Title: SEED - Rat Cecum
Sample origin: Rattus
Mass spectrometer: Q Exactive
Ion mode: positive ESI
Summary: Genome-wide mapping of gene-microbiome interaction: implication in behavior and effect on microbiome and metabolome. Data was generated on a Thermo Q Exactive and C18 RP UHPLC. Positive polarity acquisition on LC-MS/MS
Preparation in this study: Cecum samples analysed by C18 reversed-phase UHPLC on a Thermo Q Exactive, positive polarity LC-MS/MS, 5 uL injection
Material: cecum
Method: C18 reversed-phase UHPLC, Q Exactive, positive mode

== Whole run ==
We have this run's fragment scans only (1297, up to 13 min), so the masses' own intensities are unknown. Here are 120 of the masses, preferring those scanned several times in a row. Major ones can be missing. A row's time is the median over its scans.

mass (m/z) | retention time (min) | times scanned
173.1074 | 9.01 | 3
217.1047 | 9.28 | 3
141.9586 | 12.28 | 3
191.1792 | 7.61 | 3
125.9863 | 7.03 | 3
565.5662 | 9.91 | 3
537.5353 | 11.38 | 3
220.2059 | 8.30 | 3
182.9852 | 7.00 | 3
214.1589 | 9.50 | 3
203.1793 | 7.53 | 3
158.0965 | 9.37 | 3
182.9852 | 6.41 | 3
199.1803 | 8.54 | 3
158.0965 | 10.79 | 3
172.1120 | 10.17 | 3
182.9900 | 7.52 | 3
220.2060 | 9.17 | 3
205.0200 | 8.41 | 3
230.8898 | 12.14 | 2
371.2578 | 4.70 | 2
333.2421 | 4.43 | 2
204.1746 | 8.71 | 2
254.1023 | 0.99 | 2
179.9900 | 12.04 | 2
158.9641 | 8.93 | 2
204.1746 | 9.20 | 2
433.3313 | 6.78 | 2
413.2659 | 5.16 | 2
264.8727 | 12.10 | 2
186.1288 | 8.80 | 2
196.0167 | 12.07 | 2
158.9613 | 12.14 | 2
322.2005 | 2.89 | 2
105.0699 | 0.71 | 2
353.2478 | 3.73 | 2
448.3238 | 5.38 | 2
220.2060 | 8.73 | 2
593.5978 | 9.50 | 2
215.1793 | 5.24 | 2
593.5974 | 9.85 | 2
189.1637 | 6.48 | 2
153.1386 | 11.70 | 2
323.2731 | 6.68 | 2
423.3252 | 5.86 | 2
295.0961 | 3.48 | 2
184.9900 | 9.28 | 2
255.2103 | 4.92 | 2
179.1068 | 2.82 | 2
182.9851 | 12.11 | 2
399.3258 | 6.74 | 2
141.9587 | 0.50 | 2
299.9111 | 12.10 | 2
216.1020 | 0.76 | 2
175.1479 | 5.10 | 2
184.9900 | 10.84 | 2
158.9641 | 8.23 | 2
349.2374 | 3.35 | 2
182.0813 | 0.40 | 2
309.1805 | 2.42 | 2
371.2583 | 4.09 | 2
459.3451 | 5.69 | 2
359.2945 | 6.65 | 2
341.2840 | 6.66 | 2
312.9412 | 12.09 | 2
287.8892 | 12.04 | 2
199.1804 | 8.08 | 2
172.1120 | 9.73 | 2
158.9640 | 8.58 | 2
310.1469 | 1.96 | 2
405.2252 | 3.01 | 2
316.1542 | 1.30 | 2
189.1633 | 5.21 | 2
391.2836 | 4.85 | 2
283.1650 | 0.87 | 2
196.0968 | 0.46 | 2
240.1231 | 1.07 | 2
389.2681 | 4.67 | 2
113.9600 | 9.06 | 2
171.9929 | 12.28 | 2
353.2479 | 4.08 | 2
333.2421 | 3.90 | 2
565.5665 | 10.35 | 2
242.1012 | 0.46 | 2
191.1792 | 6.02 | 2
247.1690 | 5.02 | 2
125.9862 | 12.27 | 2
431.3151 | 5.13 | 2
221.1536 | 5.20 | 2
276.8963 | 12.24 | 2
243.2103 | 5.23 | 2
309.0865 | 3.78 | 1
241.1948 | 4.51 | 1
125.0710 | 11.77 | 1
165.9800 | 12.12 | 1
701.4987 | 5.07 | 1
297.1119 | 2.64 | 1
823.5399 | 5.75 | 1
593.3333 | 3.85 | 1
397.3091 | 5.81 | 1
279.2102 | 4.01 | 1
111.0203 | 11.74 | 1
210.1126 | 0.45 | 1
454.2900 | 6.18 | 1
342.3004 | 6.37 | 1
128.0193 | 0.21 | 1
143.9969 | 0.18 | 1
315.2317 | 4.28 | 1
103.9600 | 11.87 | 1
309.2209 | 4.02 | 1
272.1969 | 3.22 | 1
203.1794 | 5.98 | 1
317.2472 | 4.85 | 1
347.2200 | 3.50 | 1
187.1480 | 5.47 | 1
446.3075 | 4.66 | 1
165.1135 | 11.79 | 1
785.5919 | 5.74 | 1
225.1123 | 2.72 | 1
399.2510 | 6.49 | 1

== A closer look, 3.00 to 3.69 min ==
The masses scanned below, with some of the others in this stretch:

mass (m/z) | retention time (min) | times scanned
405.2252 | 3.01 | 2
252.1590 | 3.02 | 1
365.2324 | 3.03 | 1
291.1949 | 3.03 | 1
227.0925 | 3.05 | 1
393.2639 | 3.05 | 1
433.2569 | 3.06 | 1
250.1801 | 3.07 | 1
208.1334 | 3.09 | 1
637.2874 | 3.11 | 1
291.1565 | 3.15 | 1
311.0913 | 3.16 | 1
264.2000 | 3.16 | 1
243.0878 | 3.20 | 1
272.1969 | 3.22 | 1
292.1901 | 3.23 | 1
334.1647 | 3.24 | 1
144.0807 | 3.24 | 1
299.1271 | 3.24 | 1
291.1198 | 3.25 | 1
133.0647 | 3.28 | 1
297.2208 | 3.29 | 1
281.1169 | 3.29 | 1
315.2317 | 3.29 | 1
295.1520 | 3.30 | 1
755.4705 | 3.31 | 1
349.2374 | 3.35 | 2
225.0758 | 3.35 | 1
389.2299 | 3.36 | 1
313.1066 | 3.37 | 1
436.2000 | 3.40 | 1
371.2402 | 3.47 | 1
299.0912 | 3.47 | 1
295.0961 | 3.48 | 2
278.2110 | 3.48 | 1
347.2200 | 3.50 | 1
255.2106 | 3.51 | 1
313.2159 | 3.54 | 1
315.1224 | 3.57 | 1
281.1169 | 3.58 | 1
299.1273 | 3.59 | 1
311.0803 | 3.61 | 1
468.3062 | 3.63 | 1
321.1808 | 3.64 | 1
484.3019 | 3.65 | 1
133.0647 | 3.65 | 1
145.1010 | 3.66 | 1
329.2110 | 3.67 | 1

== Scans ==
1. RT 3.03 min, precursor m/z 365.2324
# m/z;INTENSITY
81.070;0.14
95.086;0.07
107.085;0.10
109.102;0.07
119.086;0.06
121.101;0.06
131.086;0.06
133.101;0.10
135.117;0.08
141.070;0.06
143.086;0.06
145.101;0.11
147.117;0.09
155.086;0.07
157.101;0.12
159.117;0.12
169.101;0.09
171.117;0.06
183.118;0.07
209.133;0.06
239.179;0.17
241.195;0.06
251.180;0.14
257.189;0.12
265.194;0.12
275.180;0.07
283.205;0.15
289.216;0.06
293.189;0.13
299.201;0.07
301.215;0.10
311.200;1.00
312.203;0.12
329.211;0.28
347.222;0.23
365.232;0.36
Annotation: Level 3: related to the [M+H]+ ion of a known compound, CC(CCC(=O)O)C1CCC2C3C(=O)C(O)C4CC(O)CCC4(C)C3CCC12C, with -C3H6 (-42.0470 Da). Likely C21H32O5, observed as [M+H]+. The link is tentative.
Fragment ions: m/z 81.070 C6H9+; m/z 95.086 C7H11+; m/z 107.085 C8H11+; m/z 109.102 C8H13+; m/z 119.086 C9H11+; m/z 121.101 C9H13+; m/z 131.086 C10H11+; m/z 133.101 C10H13+; m/z 135.117 C10H15+; m/z 141.070 C11H9+; m/z 143.086 C11H11+; m/z 145.101 C11H13+; m/z 147.117 C11H15+; m/z 155.086 C12H11+; m/z 157.101 C12H13+; m/z 159.117 C12H15+; m/z 169.101 C13H13+; m/z 171.117 C13H15+; m/z 183.118 C14H15+; m/z 239.179 C18H23+; m/z 251.180 C19H23+; m/z 265.194 C20H25+; m/z 275.180 C21H23+; m/z 283.205 C20H27O+; m/z 293.189 C21H25O+; m/z 311.200 C21H27O2+ loss of 3 H2O; m/z 329.211 C21H29O3+ loss of 2 H2O; m/z 347.222 C21H31O4+ loss of H2O; m/z 365.232 precursor

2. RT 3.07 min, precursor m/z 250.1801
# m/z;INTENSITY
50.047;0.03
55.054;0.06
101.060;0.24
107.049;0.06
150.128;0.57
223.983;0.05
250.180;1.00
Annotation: The ion is C15H24NO2+.
Fragment ions: m/z 55.054 C4H7+; m/z 101.060 C5H9O2+; m/z 107.049 C7H7O+; m/z 150.128 C10H16N+; m/z 250.180 precursor

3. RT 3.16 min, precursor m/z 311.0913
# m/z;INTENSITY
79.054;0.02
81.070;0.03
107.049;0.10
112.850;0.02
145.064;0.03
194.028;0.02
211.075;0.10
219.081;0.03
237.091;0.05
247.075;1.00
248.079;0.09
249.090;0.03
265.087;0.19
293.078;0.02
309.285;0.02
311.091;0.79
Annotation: Likely formula C18H14O5 ([M+H]+, ion C18H15O5+).
Fragment ions: m/z 107.049 C7H7O+; m/z 211.075 C14H11O2+; m/z 237.091 C16H13O2+ loss of C2H2O3; m/z 247.075 C17H11O2+ loss of CH2O2 + H2O; m/z 265.087 C17H13O3+ loss of CH2O2; m/z 311.091 precursor

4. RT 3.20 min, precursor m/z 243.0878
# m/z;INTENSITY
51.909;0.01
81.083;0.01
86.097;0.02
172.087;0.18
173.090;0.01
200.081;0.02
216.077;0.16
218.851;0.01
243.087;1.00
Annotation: Best structure, with high confidence: lumichrome, Cc1cc2nc3[nH]c(=O)[nH]c(=O)c3nc2cc1C (C12H10N4O2, [M+H]+). Likely class: Pteridines and derivatives.
Chance of each structure for C12H10N4O2 [M+H]+: lumichrome, Cc1cc2nc3[nH]c(=O)[nH]c(=O)c3nc2cc1C (92%); something else (8%)
Fragment ions: m/z 172.087 C10H10N3+ loss of C2HNO2; m/z 200.081 C11H10N3O+ loss of HNCO; m/z 216.077 C11H10N3O2+ loss of HCN; m/z 243.087 precursor

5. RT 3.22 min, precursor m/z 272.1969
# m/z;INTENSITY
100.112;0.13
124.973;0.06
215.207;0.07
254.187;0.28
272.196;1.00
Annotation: Best ion formula, uncertain: C13H26N3O3+.
Fragment ions: m/z 100.112 C6H14N+; m/z 254.187 C13H24N3O2+ loss of H2O; m/z 272.196 precursor

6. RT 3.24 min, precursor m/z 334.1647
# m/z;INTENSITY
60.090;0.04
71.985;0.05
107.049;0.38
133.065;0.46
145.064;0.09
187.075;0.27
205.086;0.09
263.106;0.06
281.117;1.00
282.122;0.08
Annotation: The ion is C18H24NO5+.
Fragment ions: m/z 107.049 C7H7O+; m/z 133.065 C9H9O+; m/z 145.064 C10H9O+; m/z 187.075 C12H11O2+; m/z 205.086 C12H13O3+; m/z 263.106 C18H15O2+; m/z 281.117 C18H17O3+ loss of 2 H2O + NH3

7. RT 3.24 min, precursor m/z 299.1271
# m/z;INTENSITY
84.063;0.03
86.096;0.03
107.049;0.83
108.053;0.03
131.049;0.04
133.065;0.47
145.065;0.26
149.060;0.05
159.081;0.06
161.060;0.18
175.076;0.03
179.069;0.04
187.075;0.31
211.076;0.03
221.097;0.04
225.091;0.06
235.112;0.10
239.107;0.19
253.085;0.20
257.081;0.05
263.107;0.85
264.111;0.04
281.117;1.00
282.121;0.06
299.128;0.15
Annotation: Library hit: Enterolactone; C18H18O4; [M+H]+; O=C1OCC(Cc2cccc(O)c2)C1Cc1cccc(O)c1. Stereochemistry is not determined.
Fragment ions: m/z 107.049 C7H7O+ (piece *Cc1cccc(O)c1); m/z 133.065 C9H9O+; m/z 145.065 C10H9O+; m/z 149.060 C9H9O2+; m/z 159.081 C11H11O+; m/z 161.060 C10H9O2+; m/z 179.069 C10H11O3+; m/z 187.075 C12H11O2+; m/z 235.112 C17H15O+ loss of CH2O2 + H2O; m/z 239.107 C16H15O2+ loss of C2H4O2; m/z 263.107 C18H15O2+ loss of 2 H2O; m/z 281.117 C18H17O3+ loss of H2O; m/z 299.128 precursor

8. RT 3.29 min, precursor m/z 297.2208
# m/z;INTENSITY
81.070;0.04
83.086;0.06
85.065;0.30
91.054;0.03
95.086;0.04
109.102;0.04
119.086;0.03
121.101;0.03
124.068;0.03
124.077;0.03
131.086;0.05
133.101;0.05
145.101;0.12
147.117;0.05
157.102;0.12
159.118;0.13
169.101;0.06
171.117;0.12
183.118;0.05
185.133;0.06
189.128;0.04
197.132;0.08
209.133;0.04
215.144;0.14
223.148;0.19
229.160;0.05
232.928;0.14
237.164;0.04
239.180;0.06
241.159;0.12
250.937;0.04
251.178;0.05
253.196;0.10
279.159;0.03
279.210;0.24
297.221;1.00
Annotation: The ion is C21H29O+. Likely class: Steroids and steroid derivatives.
Chance of each structure: 7-Dehydropregnenolone, CC(=O)C1CCC2C3=CC=C4CC(O)CCC4(C)C3CCC12C as [M+H-H2O]+ (26%); CC(=O)C1CCC2C3=CC=C4C=CCCC4(C)C3CCC12C as [M+H]+ (18%); something else (56%)
Fragment ions: m/z 81.070 C6H9+; m/z 83.086 C6H11+; m/z 85.065 C5H9O+; m/z 91.054 C7H7+; m/z 95.086 C7H11+; m/z 109.102 C8H13+; m/z 119.086 C9H11+; m/z 121.101 C9H13+; m/z 131.086 C10H11+; m/z 133.101 C10H13+; m/z 145.101 C11H13+; m/z 147.117 C11H15+; m/z 157.102 C12H13+; m/z 159.118 C12H15+; m/z 169.101 C13H13+; m/z 171.117 C13H15+; m/z 185.133 C14H17+; m/z 189.128 C13H17O+; m/z 197.132 C15H17+; m/z 209.133 C16H17+ loss of C5H12O; m/z 215.144 C15H19O+ loss of C6H10; m/z 223.148 C17H19+ loss of C4H10O; m/z 237.164 C18H21+ loss of C3H8O; m/z 239.180 C18H23+ loss of C3H6O; m/z 241.159 C17H21O+ loss of C4H8; m/z 251.178 C19H23+ loss of C2H6O; m/z 253.196 C19H25+ loss of C2H4O; m/z 279.210 C21H27+ loss of H2O; m/z 297.221 precursor

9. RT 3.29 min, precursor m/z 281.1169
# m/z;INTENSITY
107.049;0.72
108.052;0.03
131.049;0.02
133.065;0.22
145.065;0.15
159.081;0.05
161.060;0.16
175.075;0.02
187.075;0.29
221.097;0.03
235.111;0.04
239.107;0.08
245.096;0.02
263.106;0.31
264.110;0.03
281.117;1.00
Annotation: Elutes with scan 7, and together they fit one molecule, C18H18O4, as [M+H]+ there and [M+H-H2O]+ here. The ion is then C18H17O3+.
Fragment ions: m/z 107.049 C7H7O+; m/z 133.065 C9H9O+; m/z 145.065 C10H9O+; m/z 159.081 C11H11O+; m/z 161.060 C10H9O2+; m/z 187.075 C12H11O2+ loss of C6H6O; m/z 235.111 C17H15O+ loss of CH2O2; m/z 239.107 C16H15O2+ loss of C2H2O; m/z 263.106 C18H15O2+ loss of H2O; m/z 281.117 precursor

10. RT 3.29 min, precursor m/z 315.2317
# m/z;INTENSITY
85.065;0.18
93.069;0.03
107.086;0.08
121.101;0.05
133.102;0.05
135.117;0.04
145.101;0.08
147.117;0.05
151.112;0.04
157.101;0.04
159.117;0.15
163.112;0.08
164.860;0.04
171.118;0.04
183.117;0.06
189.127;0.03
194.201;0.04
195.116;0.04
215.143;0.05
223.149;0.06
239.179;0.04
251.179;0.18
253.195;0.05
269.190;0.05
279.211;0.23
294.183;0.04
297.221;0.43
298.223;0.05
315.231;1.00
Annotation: The ion is C21H31O2+. Likely class: Steroids and steroid derivatives.
Fragment ions: m/z 85.065 C5H9O+; m/z 93.069 C7H9+; m/z 107.086 C8H11+; m/z 121.101 C9H13+; m/z 133.102 C10H13+; m/z 135.117 C10H15+; m/z 145.101 C11H13+; m/z 147.117 C11H15+; m/z 151.112 C10H15O+; m/z 157.101 C12H13+; m/z 159.117 C12H15+; m/z 163.112 C11H15O+; m/z 183.117 C14H15+; m/z 189.127 C13H17O+; m/z 215.143 C15H19O+; m/z 239.179 C18H23+ loss of C3H8O2; m/z 251.179 C19H23+; m/z 253.195 C19H25+ loss of C2H6O2; m/z 269.190 C19H25O+ loss of C2H6O; m/z 279.211 C21H27+ loss of 2 H2O; m/z 297.221 C21H29O+ loss of H2O; m/z 315.231 precursor

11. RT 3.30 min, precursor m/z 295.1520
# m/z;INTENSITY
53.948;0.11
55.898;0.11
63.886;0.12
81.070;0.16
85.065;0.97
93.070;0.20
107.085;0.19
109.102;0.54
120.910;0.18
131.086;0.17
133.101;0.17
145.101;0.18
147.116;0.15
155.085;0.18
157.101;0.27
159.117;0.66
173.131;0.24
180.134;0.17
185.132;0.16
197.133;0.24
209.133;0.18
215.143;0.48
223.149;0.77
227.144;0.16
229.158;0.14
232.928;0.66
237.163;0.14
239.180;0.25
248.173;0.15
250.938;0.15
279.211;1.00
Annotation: Small ions: 159.117 C12H15+, 157.101 C12H13+, 155.085 C12H11+, 147.116 C11H15+, 145.101 C11H13+, 133.101 C10H13+, 131.086 C10H11+, 109.102 C8H13+, 107.085 C8H11+, 93.070 C7H9+, 81.070 C6H9+.

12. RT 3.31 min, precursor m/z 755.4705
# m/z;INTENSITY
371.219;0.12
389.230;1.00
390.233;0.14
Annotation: The ion is C42H68NaO10+. Likely class: Fatty Acyls.
Fragment ions: m/z 371.219 C21H32NaO4+; m/z 389.230 C21H34NaO5+

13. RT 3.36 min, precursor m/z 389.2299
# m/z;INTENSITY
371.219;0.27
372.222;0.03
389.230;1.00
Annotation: Tentatively Arbaprostil, CCCCCC(C)(O)C=CC1C(O)CC(=O)C1CC=CCCCC(=O)O (C21H34O5, [M+Na]+). Likely class: Fatty Acyls.
Chance of each structure for C21H34O5 [M+Na]+: Arbaprostil, CCCCCC(C)(O)C=CC1C(O)CC(=O)C1CC=CCCCC(=O)O (65%); Prostaglandin E2 methyl ester, CCCCCC(O)C=CC1C(O)CC(=O)C1CC=CCCCC(=O)OC (4%); CCCCCC(O)C=CC1C(CCCCCCC(=O)O)=C(C=O)CC1O (3%); something else (28%)
Fragment ions: m/z 371.219 C21H32NaO4+ loss of H2O; m/z 389.230 precursor

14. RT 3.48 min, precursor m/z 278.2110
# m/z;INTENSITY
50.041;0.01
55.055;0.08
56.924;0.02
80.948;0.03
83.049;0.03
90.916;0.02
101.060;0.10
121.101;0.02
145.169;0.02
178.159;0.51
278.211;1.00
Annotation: The ion is C17H28NO2+.
Fragment ions: m/z 55.055 C4H7+; m/z 83.049 C5H7O+; m/z 101.060 C5H9O2+; m/z 121.101 C9H13+; m/z 178.159 C12H20N+; m/z 278.211 precursor

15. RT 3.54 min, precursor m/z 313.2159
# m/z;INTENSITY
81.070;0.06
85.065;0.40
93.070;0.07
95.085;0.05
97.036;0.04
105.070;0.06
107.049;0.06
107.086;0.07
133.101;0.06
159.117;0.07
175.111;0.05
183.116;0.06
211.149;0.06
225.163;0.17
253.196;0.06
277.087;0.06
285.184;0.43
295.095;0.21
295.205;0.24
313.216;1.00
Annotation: The ion is C21H29O2+. Likely class: Steroids and steroid derivatives.
Fragment ions: m/z 81.070 C6H9+; m/z 85.065 C5H9O+; m/z 93.070 C7H9+; m/z 95.085 C7H11+; m/z 105.070 C8H9+; m/z 107.049 C7H7O+; m/z 107.086 C8H11+; m/z 133.101 C10H13+; m/z 159.117 C12H15+; m/z 175.111 C12H15O+; m/z 211.149 C16H19+; m/z 225.163 C17H21+ loss of C4H8O2; m/z 253.196 C19H25+ loss of C2H4O2; m/z 285.184 C19H25O2+ loss of C2H4; m/z 295.205 C21H27O+ loss of H2O; m/z 313.216 precursor

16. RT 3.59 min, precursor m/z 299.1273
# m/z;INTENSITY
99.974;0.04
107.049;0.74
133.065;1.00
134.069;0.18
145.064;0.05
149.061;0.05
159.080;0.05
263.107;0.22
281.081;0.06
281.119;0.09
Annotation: Putatively Enterolactone (C18H18O4, [M+H]+): O=C1OCC(Cc2cccc(O)c2)C1Cc1cccc(O)c1.
Fragment ions: m/z 107.049 C7H7O+ (piece *Cc1cccc(O)c1); m/z 133.065 C9H9O+; m/z 145.064 C10H9O+; m/z 149.061 C9H9O2+; m/z 159.080 C11H11O+; m/z 263.107 C18H15O2+ loss of 2 H2O

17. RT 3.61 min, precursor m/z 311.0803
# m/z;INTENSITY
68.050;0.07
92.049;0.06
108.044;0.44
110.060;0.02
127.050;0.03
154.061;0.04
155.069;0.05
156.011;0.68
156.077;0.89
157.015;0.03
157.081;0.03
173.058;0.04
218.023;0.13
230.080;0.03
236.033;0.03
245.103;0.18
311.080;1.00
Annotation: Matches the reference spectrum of Sulfadimethoxine. Formula C12H14N4O4S, ion [M+H]+, structure COc1cc(NS(=O)(=O)c2ccc(N)cc2)nc(OC)n1. Could also be Sulfadoxine (COc1ncnc(NS(=O)(=O)c2ccc(N)cc2)c1OC). Compound class: Benzenoids / Benzene and substituted derivatives.
Fragment ions: m/z 92.049 C6H6N+; m/z 108.044 C6H6NO+; m/z 110.060 C6H8NO+; m/z 127.050 C5H7N2O2+; m/z 154.061 C6H8N3O2+; m/z 156.011 C6H6NO2S+; m/z 156.077 C6H10N3O2+; m/z 218.023 C6H8N3O4S+ loss of C6H7N; m/z 245.103 C12H13N4O2+ loss of H2O2S; m/z 311.080 precursor

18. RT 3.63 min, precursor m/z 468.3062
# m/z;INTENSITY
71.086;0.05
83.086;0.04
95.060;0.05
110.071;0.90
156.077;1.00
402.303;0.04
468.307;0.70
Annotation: Likely formula C24H41N3O6 ([M+H]+, ion C24H42N3O6+). Likely class: Carboxylic acids and derivatives.
Fragment ions: m/z 71.086 C5H11+; m/z 95.060 C5H7N2+; m/z 110.071 C5H8N3+; m/z 156.077 C6H10N3O2+; m/z 468.307 precursor

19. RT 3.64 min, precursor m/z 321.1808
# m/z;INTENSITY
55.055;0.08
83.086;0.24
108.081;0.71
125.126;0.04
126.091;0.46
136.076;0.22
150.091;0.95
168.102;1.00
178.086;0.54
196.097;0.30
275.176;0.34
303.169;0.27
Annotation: Likely formula C17H24N2O4 ([M+H]+, ion C17H25N2O4+).
Fragment ions: m/z 55.055 C4H7+; m/z 83.086 C6H11+; m/z 108.081 C7H10N+; m/z 126.091 C7H12NO+; m/z 136.076 C8H10NO+; m/z 150.091 C9H12NO+; m/z 168.102 C9H14NO2+; m/z 178.086 C10H12NO2+; m/z 196.097 C10H14NO3+; m/z 275.176 C16H23N2O2+ loss of CH2O2; m/z 303.169 C17H23N2O3+ loss of H2O

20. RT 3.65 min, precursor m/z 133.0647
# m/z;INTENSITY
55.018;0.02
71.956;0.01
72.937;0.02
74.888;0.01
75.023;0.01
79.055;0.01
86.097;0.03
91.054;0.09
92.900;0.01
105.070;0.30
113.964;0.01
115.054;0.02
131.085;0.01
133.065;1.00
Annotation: The ion is C9H9O+.
Fragment ions: m/z 55.018 C3H3O+ loss of C6H6; m/z 79.055 C6H7+ loss of C3H2O; m/z 91.054 C7H7+ loss of C2H2O; m/z 105.070 C8H9+ loss of CO; m/z 115.054 C9H7+ loss of H2O; m/z 133.065 precursor

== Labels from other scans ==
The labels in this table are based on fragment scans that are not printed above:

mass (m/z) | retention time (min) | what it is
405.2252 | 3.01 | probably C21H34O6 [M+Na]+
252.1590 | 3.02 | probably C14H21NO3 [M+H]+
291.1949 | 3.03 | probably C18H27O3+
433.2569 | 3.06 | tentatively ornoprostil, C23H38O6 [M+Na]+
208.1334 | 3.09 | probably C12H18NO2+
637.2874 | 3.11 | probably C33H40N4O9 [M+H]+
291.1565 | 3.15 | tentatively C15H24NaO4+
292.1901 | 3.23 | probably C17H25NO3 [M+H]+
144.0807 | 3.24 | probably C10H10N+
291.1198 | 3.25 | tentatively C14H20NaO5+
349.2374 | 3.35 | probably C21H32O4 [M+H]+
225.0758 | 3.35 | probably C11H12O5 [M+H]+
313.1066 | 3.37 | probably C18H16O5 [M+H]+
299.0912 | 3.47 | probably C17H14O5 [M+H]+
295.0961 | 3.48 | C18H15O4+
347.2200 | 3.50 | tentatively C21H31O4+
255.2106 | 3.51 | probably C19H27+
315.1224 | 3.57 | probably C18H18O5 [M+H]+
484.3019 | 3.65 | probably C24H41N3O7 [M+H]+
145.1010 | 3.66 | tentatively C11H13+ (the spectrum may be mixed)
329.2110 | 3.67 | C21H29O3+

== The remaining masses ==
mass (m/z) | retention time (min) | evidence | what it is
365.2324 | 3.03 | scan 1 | probably C21H32O5 [M+H]+
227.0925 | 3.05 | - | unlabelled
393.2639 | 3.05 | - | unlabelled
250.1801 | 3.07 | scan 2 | C15H24NO2+
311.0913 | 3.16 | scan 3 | probably C18H14O5 [M+H]+
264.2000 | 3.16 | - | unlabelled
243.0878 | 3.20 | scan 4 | lumichrome, C12H10N4O2 [M+H]+
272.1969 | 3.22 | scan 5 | tentatively C13H26N3O3+
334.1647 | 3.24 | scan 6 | C18H24NO5+
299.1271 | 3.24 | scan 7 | putatively Enterolactone, C18H18O4 [M+H]+
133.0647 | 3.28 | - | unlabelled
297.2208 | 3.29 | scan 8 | C21H29O+
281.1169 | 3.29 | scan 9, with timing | probably [M+H-H2O]+ of the molecule that gives 299.1271 (putatively Enterolactone)
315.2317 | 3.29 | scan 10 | C21H31O2+
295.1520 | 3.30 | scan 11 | unlabelled
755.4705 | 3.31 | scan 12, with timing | probably [2M+Na]+ of the molecule that gives 389.2299 (tentatively Arbaprostil)
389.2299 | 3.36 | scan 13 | tentatively Arbaprostil, C21H34O5 [M+Na]+
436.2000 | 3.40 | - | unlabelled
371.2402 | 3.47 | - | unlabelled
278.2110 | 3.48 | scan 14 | C17H28NO2+
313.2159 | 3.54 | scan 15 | C21H29O2+
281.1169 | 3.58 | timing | probably [M+H-H2O]+ of the molecule that gives 299.1273 (putatively Enterolactone)
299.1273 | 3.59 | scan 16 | putatively Enterolactone, C18H18O4 [M+H]+
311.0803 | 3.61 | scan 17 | putatively Sulfadimethoxine or an isomer, C12H14N4O4S [M+H]+, often an added standard
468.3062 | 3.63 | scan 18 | probably C24H41N3O6 [M+H]+
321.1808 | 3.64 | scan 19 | probably C17H24N2O4 [M+H]+
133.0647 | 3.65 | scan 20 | C9H9O+

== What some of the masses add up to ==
- At 3.24 min, 2 masses probably come from one molecule, putatively Enterolactone (C18H18O4): 299.1271 [M+H]+ and 281.1169 [M+H-H2O]+.
- At 3.36 min, 2 masses probably come from one molecule, tentatively Arbaprostil (C21H34O5): 389.2299 [M+Na]+ and 755.4705 [2M+Na]+.
- At 3.59 min, 2 masses probably come from one molecule, putatively Enterolactone (C18H18O4): 299.1273 [M+H]+ and 281.1169 [M+H-H2O]+.